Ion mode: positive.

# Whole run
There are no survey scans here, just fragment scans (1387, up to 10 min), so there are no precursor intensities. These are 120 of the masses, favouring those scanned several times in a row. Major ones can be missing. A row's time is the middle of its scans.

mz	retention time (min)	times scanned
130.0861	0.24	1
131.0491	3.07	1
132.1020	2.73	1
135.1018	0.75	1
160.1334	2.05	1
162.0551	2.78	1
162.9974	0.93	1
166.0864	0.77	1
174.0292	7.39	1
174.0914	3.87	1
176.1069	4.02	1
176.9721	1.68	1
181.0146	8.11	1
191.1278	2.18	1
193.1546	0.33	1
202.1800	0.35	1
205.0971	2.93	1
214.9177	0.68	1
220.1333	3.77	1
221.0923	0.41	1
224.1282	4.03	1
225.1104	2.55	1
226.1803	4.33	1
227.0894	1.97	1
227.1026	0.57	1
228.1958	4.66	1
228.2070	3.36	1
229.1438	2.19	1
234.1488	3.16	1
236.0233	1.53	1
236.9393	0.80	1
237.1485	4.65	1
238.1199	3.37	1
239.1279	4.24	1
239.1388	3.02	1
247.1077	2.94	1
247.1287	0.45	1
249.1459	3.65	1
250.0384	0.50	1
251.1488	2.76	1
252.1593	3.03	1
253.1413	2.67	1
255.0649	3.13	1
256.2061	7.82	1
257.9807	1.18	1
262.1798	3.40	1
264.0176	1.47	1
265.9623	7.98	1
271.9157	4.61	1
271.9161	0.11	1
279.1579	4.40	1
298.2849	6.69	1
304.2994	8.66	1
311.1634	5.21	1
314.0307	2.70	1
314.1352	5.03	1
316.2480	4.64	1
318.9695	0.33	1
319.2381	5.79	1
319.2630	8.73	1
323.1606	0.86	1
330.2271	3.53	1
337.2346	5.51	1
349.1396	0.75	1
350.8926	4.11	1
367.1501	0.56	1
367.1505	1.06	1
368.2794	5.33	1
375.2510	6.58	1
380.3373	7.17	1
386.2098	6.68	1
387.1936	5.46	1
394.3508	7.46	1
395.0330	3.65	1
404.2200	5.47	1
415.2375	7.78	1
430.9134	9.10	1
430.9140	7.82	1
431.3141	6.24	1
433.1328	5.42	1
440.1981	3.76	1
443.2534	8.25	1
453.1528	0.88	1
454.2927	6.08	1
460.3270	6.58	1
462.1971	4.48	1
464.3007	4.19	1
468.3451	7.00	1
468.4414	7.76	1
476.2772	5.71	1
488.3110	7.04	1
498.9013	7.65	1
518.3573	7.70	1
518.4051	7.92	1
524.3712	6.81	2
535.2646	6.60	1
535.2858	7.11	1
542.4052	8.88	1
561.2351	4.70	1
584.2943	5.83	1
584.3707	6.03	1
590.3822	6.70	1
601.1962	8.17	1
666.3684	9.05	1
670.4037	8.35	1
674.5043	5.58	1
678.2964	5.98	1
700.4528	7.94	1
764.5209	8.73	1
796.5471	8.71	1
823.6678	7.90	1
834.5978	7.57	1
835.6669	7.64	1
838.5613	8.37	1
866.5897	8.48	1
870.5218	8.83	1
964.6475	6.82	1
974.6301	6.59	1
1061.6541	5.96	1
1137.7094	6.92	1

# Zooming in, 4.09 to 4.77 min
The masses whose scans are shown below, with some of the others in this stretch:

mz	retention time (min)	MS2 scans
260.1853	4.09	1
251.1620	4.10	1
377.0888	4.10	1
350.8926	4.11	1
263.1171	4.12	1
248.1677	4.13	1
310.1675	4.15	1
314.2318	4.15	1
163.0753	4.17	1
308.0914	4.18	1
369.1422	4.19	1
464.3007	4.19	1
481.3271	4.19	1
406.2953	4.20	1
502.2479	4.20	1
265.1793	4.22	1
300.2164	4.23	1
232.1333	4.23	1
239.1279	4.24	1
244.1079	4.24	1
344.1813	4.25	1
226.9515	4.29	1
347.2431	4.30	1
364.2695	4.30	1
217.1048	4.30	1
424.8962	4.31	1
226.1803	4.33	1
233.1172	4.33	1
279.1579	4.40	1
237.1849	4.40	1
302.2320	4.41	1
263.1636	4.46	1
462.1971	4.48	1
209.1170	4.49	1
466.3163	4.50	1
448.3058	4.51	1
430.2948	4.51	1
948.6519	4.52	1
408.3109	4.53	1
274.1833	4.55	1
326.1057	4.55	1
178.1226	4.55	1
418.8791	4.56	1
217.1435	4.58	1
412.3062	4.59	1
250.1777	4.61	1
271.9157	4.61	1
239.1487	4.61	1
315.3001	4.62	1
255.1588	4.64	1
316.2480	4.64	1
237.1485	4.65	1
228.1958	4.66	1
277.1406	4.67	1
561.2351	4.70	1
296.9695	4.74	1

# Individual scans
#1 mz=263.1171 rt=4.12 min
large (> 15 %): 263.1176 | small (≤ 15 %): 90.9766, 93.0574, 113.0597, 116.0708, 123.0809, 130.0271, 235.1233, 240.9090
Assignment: Best ion formula, uncertain: C17H15N2O+. This scan alone may not settle the call.

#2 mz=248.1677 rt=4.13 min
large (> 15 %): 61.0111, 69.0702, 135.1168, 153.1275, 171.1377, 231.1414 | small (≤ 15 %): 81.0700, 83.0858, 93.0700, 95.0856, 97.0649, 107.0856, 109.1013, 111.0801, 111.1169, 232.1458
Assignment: Composition C12H26NO2S+; not identified further.
Peak assignments:
- 231.1414 = C12H23O2S+ (loss of NH3)
- 171.1377 = C10H19O2+ (loss of C2H7NS)
- 153.1275 = C10H17O+
- 135.1168 = C10H15+
- 111.1169 = C8H15+
- 111.0801 = C7H11O+
- 109.1013 = C8H13+
- 107.0856 = C8H11+
- 97.0649 = C6H9O+
- 95.0856 = C7H11+
- 93.0700 = C7H9+
- 83.0858 = C6H11+
- 81.0700 = C6H9+
- 69.0702 = C5H9+
- 61.0111 = C2H5S+

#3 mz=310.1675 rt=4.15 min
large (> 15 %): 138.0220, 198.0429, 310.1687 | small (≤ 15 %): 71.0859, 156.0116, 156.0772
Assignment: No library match. Candidate ion formulas, none certain: C13H28NO5S+ 0.09. Low-mass fragments fit 71.0859 C5H11+.

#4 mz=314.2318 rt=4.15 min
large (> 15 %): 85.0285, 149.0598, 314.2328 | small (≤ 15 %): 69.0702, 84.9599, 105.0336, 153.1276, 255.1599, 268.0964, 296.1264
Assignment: acylcarnitine; CAR 10:1; C17H31NO4; [M+H]+.
Peak assignments:
- 314.2328 = precursor
- 255.1599 = C14H23O4+ (loss of C3H9N)
- 153.1276 = C10H17O+
- 149.0598 = C9H9O2+
- 105.0336 = C7H5O+
- 85.0285 = C4H5O2+
- 69.0702 = C5H9+

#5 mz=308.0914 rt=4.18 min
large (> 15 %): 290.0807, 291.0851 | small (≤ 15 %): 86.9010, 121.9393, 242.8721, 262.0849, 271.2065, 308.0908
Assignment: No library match. Candidate ion formulas, none certain: C18H14NO4+ 0.86. If right, neutral C18H13NO4, [M+H]+. Neutral losses: H2O to 290.0807.

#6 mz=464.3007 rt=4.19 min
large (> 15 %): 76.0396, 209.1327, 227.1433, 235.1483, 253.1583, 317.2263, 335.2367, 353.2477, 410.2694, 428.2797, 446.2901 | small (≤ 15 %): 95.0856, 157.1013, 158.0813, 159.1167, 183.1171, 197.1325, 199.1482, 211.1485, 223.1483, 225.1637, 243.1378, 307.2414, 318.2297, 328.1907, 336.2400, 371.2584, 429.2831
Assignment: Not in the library, but it fragments like glycocholic acid (CC(CCC(=O)NCC(=O)O)C1CCC2C3C(O)CC4CC(O)CCC4(C)C3CC(O)C12C) offset by -2.0157 = -H2. (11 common, 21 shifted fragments) Likely C26H41NO6, observed as [M+H]+. Treat the relationship as a lead only.
Peak assignments:
- 446.2901 = C26H40NO5+ (loss of H2O)
- 428.2797 = C26H38NO4+ (loss of 2 H2O)
- 410.2694 = C26H36NO3+ (loss of 3 H2O)
- 353.2477 = C24H33O2+
- 335.2367 = C24H31O+
- 317.2263 = C24H29+
- 307.2414 = C23H31+
- 253.1583 = C18H21O+
- 235.1483 = C18H19+
- 227.1433 = C16H19O+
- 225.1637 = C17H21+
- 223.1483 = C17H19+
- 211.1485 = C16H19+
- 209.1327 = C16H17+
- 199.1482 = C15H19+
- 197.1325 = C15H17+
- 183.1171 = C14H15+
- 159.1167 = C12H15+
- 158.0813 = C7H12NO3+
- 157.1013 = C12H13+
- 76.0396 = C2H6NO2+

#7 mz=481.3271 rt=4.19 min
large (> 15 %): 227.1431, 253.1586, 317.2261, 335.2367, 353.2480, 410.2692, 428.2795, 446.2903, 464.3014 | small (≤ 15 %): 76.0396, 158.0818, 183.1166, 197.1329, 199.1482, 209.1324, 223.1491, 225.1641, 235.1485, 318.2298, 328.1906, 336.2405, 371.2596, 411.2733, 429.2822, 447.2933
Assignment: Comes out with scan 6, and together they fit one molecule, C26H41NO6, as [M+H]+ there and [M+NH4]+ here. Tentatively 7-oxo-glycodeoxycholate, CC(CCC(=O)NCC(=O)O)C1CCC2C3C(=O)CC4CC(O)CCC4(C)C3CC(O)C12C (C26H41NO6, [M+NH4]+). Likely class: Steroids and steroid derivatives.
Peak assignments:
- 464.3014 = C26H42NO6+ (loss of NH3)
- 446.2903 = C26H40NO5+ (loss of H2O + NH3)
- 428.2795 = C26H38NO4+ (loss of 2 H2O + NH3)
- 410.2692 = C26H36NO3+
- 353.2480 = C24H33O2+
- 335.2367 = C24H31O+
- 317.2261 = C24H29+
- 253.1586 = C18H21O+
- 235.1485 = C18H19+
- 227.1431 = C16H19O+
- 225.1641 = C17H21+
- 223.1491 = C17H19+
- 209.1324 = C16H17+
- 199.1482 = C15H19+
- 197.1329 = C15H17+
- 183.1166 = C14H15+
- 158.0818 = C7H12NO3+
- 76.0396 = C2H6NO2+
Structure candidates for C26H41NO6 [M+NH4]+, most likely first:
- 7-oxo-glycodeoxycholate, CC(CCC(=O)NCC(=O)O)C1CCC2C3C(=O)CC4CC(O)CCC4(C)C3CC(O)C12C 0.61
- something else 0.39

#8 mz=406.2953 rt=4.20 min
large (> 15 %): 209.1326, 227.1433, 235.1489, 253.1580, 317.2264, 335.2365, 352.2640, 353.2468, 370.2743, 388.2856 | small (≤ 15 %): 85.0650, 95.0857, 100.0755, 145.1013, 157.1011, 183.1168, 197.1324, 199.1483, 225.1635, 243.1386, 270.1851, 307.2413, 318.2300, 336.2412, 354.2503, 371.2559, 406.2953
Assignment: Composition C24H40NO4+; not identified further. Likely class: Steroids and steroid derivatives.
Peak assignments:
- 406.2953 = precursor
- 388.2856 = C24H38NO3+ (loss of H2O)
- 370.2743 = C24H36NO2+ (loss of 2 H2O)
- 353.2468 = C24H33O2+ (loss of 2 H2O + NH3)
- 352.2640 = C24H34NO+ (loss of 3 H2O)
- 335.2365 = C24H31O+
- 317.2264 = C24H29+
- 307.2413 = C23H31+
- 209.1326 = C16H17+
- 199.1483 = C15H19+
- 197.1324 = C15H17+
- 183.1168 = C14H15+
- 157.1011 = C12H13+
- 145.1013 = C11H13+
- 100.0755 = C5H10NO+
- 95.0857 = C7H11+
- 85.0650 = C5H9O+

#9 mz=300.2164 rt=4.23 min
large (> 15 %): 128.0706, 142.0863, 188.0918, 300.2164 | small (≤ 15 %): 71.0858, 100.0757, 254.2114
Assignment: Ion C16H30NO4+, likely [M+H]+ of C16H29NO4; structure open.
Peak assignments:
- 300.2164 = precursor
- 254.2114 = C15H28NO2+ (loss of CH2O2)
- 188.0918 = C8H14NO4+
- 142.0863 = C7H12NO2+
- 128.0706 = C6H10NO2+
- 100.0757 = C5H10NO+
- 71.0858 = C5H11+
Structure candidates for C16H29NO4 [M+H]+, most likely first:
- 4-(2-ethylhexoxy)-4-oxo-2-pyrrolidin-1-ylbutanoic acid, CCCCC(CC)COC(=O)CC(C(=O)O)N1CCCC1 0.22
- CCCCC(CC)COC(=O)CCN1CCCC1C(=O)O (in silico) 0.08
- something else 0.70

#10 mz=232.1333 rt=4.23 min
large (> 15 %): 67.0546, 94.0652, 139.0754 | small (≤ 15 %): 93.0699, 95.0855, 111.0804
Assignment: Level 3: related to the [M+H]+ ion of Methfuroxam, Cc1oc(C)c(C(=O)Nc2ccccc2)c1C, with +H2 (+2.0157 Da). 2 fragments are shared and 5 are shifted. Formula C14H17NO2, [M+H]+. Suggests two more hydrogens (a reduced form). Treat the relationship as a lead only.
Peak assignments:
- 139.0754 = C8H11O2+ (loss of C6H7N)
- 111.0804 = C7H11O+
- 95.0855 = C7H11+
- 94.0652 = C6H8N+
- 93.0699 = C7H9+
- 67.0546 = C5H7+

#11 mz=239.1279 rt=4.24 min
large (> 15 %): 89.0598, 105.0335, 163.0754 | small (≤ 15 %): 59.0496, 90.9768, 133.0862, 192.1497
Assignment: Ion C13H19O4+, likely [M+H]+ of C13H18O4; structure open.
Peak assignments:
- 163.0754 = C10H11O2+ (loss of C3H8O2)
- 133.0862 = C6H13O3+
- 105.0335 = C7H5O+
- 89.0598 = C4H9O2+
- 59.0496 = C3H7O+
Structure candidates for C13H18O4 [M+H]+, most likely first:
- 2-[2-(2-methoxyethoxy)ethoxy]-1-phenylethanone, COCCOCCOCC(=O)c1ccccc1 0.14
- 1-(2-hydroxypropoxy)propan-2-yl benzoate, CC(O)COCC(C)OC(=O)c1ccccc1 0.09
- something else 0.77

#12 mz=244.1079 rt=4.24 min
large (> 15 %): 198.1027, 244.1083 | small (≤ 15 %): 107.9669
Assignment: Ion C13H14N3O2+, likely [M+H]+ of C13H13N3O2; structure open.
Peak assignments:
- 244.1083 = precursor
- 198.1027 = C12H12N3+ (loss of CH2O2)

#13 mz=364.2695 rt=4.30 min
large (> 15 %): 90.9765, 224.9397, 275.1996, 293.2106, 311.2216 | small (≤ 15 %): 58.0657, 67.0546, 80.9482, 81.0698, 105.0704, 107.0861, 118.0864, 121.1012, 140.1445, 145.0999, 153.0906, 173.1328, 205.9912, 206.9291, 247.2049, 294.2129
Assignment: Ion C18H38NO6+, likely [M+NH4]+ of C18H34O6; structure open.
Peak assignments:
- 311.2216 = C18H31O4+ (loss of 2 H2O + NH3)
- 293.2106 = C18H29O3+
- 247.2049 = C17H27O+
- 173.1328 = C13H17+
- 153.0906 = C9H13O2+
- 121.1012 = C9H13+
- 107.0861 = C8H11+
- 105.0704 = C8H9+
- 81.0698 = C6H9+
- 67.0546 = C5H7+
Structure candidates for C18H34O6 [M+NH4]+, most likely first:
- Phloionic acid, O=C(O)CCCCCCCC(O)C(O)CCCCCCCC(=O)O 0.24
- CCCCCC(O)C(O)C1OC1C(O)CCCCCCCC(=O)O 0.05
- something else 0.71

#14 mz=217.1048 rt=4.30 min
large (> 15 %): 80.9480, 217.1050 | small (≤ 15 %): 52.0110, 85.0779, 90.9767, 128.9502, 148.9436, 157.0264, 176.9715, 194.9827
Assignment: Reads as inorganic or metal-containing ion. This scan alone may not settle the call.

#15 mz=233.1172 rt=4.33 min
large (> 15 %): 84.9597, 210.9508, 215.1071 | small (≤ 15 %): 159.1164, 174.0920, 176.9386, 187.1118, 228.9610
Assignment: Ion C14H17O3+, likely [M+H]+ of C14H16O3; structure open.
Peak assignments:
- 215.1071 = C14H15O2+ (loss of H2O)
- 187.1118 = C13H15O+ (loss of CH2O2)
- 159.1164 = C12H15+ (loss of C2H2O3)

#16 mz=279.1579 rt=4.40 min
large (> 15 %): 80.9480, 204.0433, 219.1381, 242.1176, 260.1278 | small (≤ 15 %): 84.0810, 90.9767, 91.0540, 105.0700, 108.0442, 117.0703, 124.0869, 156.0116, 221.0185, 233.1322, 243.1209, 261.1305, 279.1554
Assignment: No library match. Formula: undetermined. Neutral losses: C2H4O2 to 219.1381. Low-mass fragments fit 124.0869 C6H10N3+.

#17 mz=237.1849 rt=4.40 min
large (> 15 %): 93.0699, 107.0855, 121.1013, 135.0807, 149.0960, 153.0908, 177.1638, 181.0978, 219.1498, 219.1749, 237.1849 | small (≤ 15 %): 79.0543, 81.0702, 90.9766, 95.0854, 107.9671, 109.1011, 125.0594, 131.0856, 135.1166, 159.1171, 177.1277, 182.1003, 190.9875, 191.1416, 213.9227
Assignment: Composition C15H25O2+; not identified further.
Peak assignments:
- 237.1849 = precursor
- 219.1749 = C15H23O+ (loss of H2O)
- 177.1638 = C13H21+ (loss of C2H4O2)
- 177.1277 = C12H17O+ (loss of C3H8O)
- 159.1171 = C12H15+
- 153.0908 = C9H13O2+ (loss of C6H12)
- 149.0960 = C10H13O+ (loss of C5H12O)
- 135.1166 = C10H15+
- 135.0807 = C9H11O+
- 125.0594 = C7H9O2+
- 121.1013 = C9H13+
- 109.1011 = C8H13+
- 107.0855 = C8H11+
- 95.0854 = C7H11+
- 93.0699 = C7H9+
- 81.0702 = C6H9+
- 79.0543 = C6H7+

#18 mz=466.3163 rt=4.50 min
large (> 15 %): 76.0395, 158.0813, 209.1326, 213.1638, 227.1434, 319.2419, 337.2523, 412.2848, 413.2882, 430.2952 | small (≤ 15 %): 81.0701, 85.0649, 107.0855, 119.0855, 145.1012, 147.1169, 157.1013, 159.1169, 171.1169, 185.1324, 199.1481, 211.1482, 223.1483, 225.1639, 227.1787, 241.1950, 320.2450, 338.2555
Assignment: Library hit: glycocholic acid; C26H43NO6; [M+H]+; CC(CCC(=O)NCC(=O)O)C1CCC2C3C(O)CC4CC(O)CCC4(C)C3CC(O)C12C.
Peak assignments:
- 430.2952 = C26H40NO4+ (loss of 2 H2O)
- 412.2848 = C26H38NO3+ (loss of 3 H2O)
- 337.2523 = C24H33O+
- 319.2419 = C24H31+
- 241.1950 = C18H25+
- 227.1787 = C17H23+
- 227.1434 = C16H19O+
- 225.1639 = C17H21+
- 223.1483 = C17H19+
- 213.1638 = C16H21+
- 211.1482 = C16H19+
- 209.1326 = C16H17+
- 199.1481 = C15H19+
- 185.1324 = C14H17+
- 171.1169 = C13H15+
- 159.1169 = C12H15+
- 158.0813 = C7H12NO3+
- 157.1013 = C12H13+
- 147.1169 = C11H15+
- 145.1012 = C11H13+
- 119.0855 = C9H11+
- 107.0855 = C8H11+
- 85.0649 = C5H9O+
- 81.0701 = C6H9+
- 76.0395 = C2H6NO2+

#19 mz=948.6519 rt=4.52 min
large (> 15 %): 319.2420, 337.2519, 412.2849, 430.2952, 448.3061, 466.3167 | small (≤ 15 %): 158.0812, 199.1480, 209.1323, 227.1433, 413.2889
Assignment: Appears at about the same time as scan 18, and the two masses fit one molecule, C26H43NO6, as [M+H]+ there and [2M+NH4]+ here. [2M+NH4]+ of C26H43NO6, probably glycocholic acid, CC(CCC(=O)NCC(=O)O)C1CCC2C3C(O)CC4CC(O)CCC4(C)C3CC(O)C12C. Another ion of the same compound would help confirm this.
Peak assignments:
- 466.3167 = C26H44NO6+
- 448.3061 = C26H42NO5+
- 430.2952 = C26H40NO4+
- 412.2849 = C26H38NO3+
- 319.2420 = C24H31+
- 227.1433 = C16H19O+
- 209.1323 = C16H17+
- 199.1480 = C15H19+
- 158.0812 = C7H12NO3+

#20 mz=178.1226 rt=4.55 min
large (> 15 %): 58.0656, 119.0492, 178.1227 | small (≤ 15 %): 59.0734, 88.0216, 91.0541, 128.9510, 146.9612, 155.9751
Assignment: Composition C11H16NO+; not identified further.
Peak assignments:
- 178.1227 = precursor
- 119.0492 = C8H7O+ (loss of C3H9N)
- 91.0541 = C7H7+ (loss of C4H9NO)
- 58.0656 = C3H8N+
Structure candidates for C11H16NO [M]+, most likely first:
- (3-formylphenyl)methyl-trimethylazanium, C[N+](C)(C)Cc1cccc(C=O)c1 0.34
- (2-formylphenyl)methyl-trimethylazanium, C[N+](C)(C)Cc1ccccc1C=O 0.27
- trimethyl(phenacyl)azanium, C[N+](C)(C)CC(=O)c1ccccc1 0.16
- (4-formylphenyl)methyl-trimethylazanium, C[N+](C)(C)Cc1ccc(C=O)cc1 0.04
- something else 0.19

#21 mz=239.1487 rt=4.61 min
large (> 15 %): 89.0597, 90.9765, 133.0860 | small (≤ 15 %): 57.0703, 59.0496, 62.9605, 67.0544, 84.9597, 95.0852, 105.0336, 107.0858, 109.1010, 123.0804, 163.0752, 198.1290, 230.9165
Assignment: Tentatively pentaethylene glycol, OCCOCCOCCOCCOCCO (C10H22O6, [M+H]+).
Peak assignments:
- 133.0860 = C6H13O3+
- 123.0804 = C8H11O+
- 109.1010 = C8H13+
- 107.0858 = C8H11+
- 105.0336 = C7H5O+
- 95.0852 = C7H11+
- 89.0597 = C4H9O2+
- 67.0544 = C5H7+
- 59.0496 = C3H7O+
- 57.0703 = C4H9+
Structure candidates for C10H22O6 [M+H]+, most likely first:
- pentaethylene glycol, OCCOCCOCCOCCOCCO 0.60
- something else 0.40

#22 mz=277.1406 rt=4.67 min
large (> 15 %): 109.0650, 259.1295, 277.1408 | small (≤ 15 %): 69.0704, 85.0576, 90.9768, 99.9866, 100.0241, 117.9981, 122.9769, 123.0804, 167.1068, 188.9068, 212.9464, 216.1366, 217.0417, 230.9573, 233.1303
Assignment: Best ion formula, uncertain: C14H22NaO4+. Another ion of the same compound would help confirm this.

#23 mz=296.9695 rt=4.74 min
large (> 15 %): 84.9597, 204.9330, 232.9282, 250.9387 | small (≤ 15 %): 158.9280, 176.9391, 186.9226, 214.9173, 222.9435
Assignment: Reads as inorganic or metal-containing ion.

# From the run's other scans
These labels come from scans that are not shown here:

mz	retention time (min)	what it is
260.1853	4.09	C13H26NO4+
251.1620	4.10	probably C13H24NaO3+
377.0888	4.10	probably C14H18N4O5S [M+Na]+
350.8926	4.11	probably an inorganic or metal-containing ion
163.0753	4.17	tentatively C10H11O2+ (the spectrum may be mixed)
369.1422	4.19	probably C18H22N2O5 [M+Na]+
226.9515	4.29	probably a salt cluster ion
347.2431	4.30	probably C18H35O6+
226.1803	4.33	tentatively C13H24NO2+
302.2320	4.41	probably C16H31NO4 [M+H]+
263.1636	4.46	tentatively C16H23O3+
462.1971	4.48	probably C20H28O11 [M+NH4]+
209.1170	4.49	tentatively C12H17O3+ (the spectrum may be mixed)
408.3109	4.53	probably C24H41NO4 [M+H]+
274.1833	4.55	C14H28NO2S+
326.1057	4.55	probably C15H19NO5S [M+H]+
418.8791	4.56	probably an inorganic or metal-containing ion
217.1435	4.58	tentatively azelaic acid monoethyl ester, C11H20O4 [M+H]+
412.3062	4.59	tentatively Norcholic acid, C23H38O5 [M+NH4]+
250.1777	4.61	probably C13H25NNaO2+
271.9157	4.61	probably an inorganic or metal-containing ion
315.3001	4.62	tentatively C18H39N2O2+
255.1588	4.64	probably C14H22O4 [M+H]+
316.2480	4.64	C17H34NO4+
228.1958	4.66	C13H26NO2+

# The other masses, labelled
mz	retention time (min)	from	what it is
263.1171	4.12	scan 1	tentatively C17H15N2O+
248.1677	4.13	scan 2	C12H26NO2S+
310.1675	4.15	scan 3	unlabelled
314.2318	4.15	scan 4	CAR 10:1, C17H31NO4 [M+H]+
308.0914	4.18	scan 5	unlabelled
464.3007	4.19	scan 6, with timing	probably [M+H]+ of the molecule that gives 481.3271 (tentatively 7-oxo-glycodeoxycholate)
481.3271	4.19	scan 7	tentatively 7-oxo-glycodeoxycholate, C26H41NO6 [M+NH4]+
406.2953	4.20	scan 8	C24H40NO4+
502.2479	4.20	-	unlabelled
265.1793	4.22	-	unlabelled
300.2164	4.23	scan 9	probably C16H29NO4 [M+H]+
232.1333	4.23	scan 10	probably C14H17NO2 [M+H]+
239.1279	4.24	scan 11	probably C13H18O4 [M+H]+
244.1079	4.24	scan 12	probably C13H13N3O2 [M+H]+
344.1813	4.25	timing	probably [M+2Na-H]+ of the molecule that gives 300.2164 (C16H29NO4)
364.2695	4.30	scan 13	probably C18H34O6 [M+NH4]+
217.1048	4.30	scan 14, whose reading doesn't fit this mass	unlabelled
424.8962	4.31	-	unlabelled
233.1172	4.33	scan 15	probably C14H16O3 [M+H]+
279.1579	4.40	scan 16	unlabelled
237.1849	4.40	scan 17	C15H25O2+
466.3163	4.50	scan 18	putatively glycocholic acid, C26H43NO6 [M+H]+
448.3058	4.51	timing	probably [M+H-H2O]+ of the molecule that gives 466.3163 (putatively glycocholic acid)
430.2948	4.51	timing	probably [M+H-2H2O]+ of the molecule that gives 466.3163 (putatively glycocholic acid)
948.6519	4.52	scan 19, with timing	probably [2M+NH4]+ of the molecule that gives 466.3163 (putatively glycocholic acid)
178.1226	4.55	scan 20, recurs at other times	C11H16NO+ (perhaps background, or a peak's tail)
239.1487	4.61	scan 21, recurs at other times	tentatively pentaethylene glycol, C10H22O6 [M+H]+, usually a lab contaminant (perhaps background, or a peak's tail)
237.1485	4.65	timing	probably [M+H-H2O]+ of the molecule that gives 255.1588 (C14H22O4)
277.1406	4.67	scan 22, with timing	probably [M+Na]+ of the molecule that gives 255.1588 (C14H22O4)
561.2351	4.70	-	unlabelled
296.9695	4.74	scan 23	probably an inorganic or metal-containing ion

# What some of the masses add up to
- At 4.19 min, 2 masses probably come from one molecule, tentatively 7-oxo-glycodeoxycholate (C26H41NO6): 481.3271 [M+NH4]+ and 464.3007 [M+H]+.
- At 4.23 min, 2 masses probably come from one molecule, C16H29NO4: 300.2164 [M+H]+ and 344.1813 [M+2Na-H]+.
- At 4.50 min, 4 masses probably come from one molecule, putatively glycocholic acid (C26H43NO6): 466.3163 [M+H]+, 448.3058 [M+H-H2O]+, 430.2948 [M+H-2H2O]+ and 948.6519 [2M+NH4]+.
- At 4.64 min, 3 masses probably come from one molecule, C14H22O4: 255.1588 [M+H]+, 277.1406 [M+Na]+ and 237.1485 [M+H-H2O]+.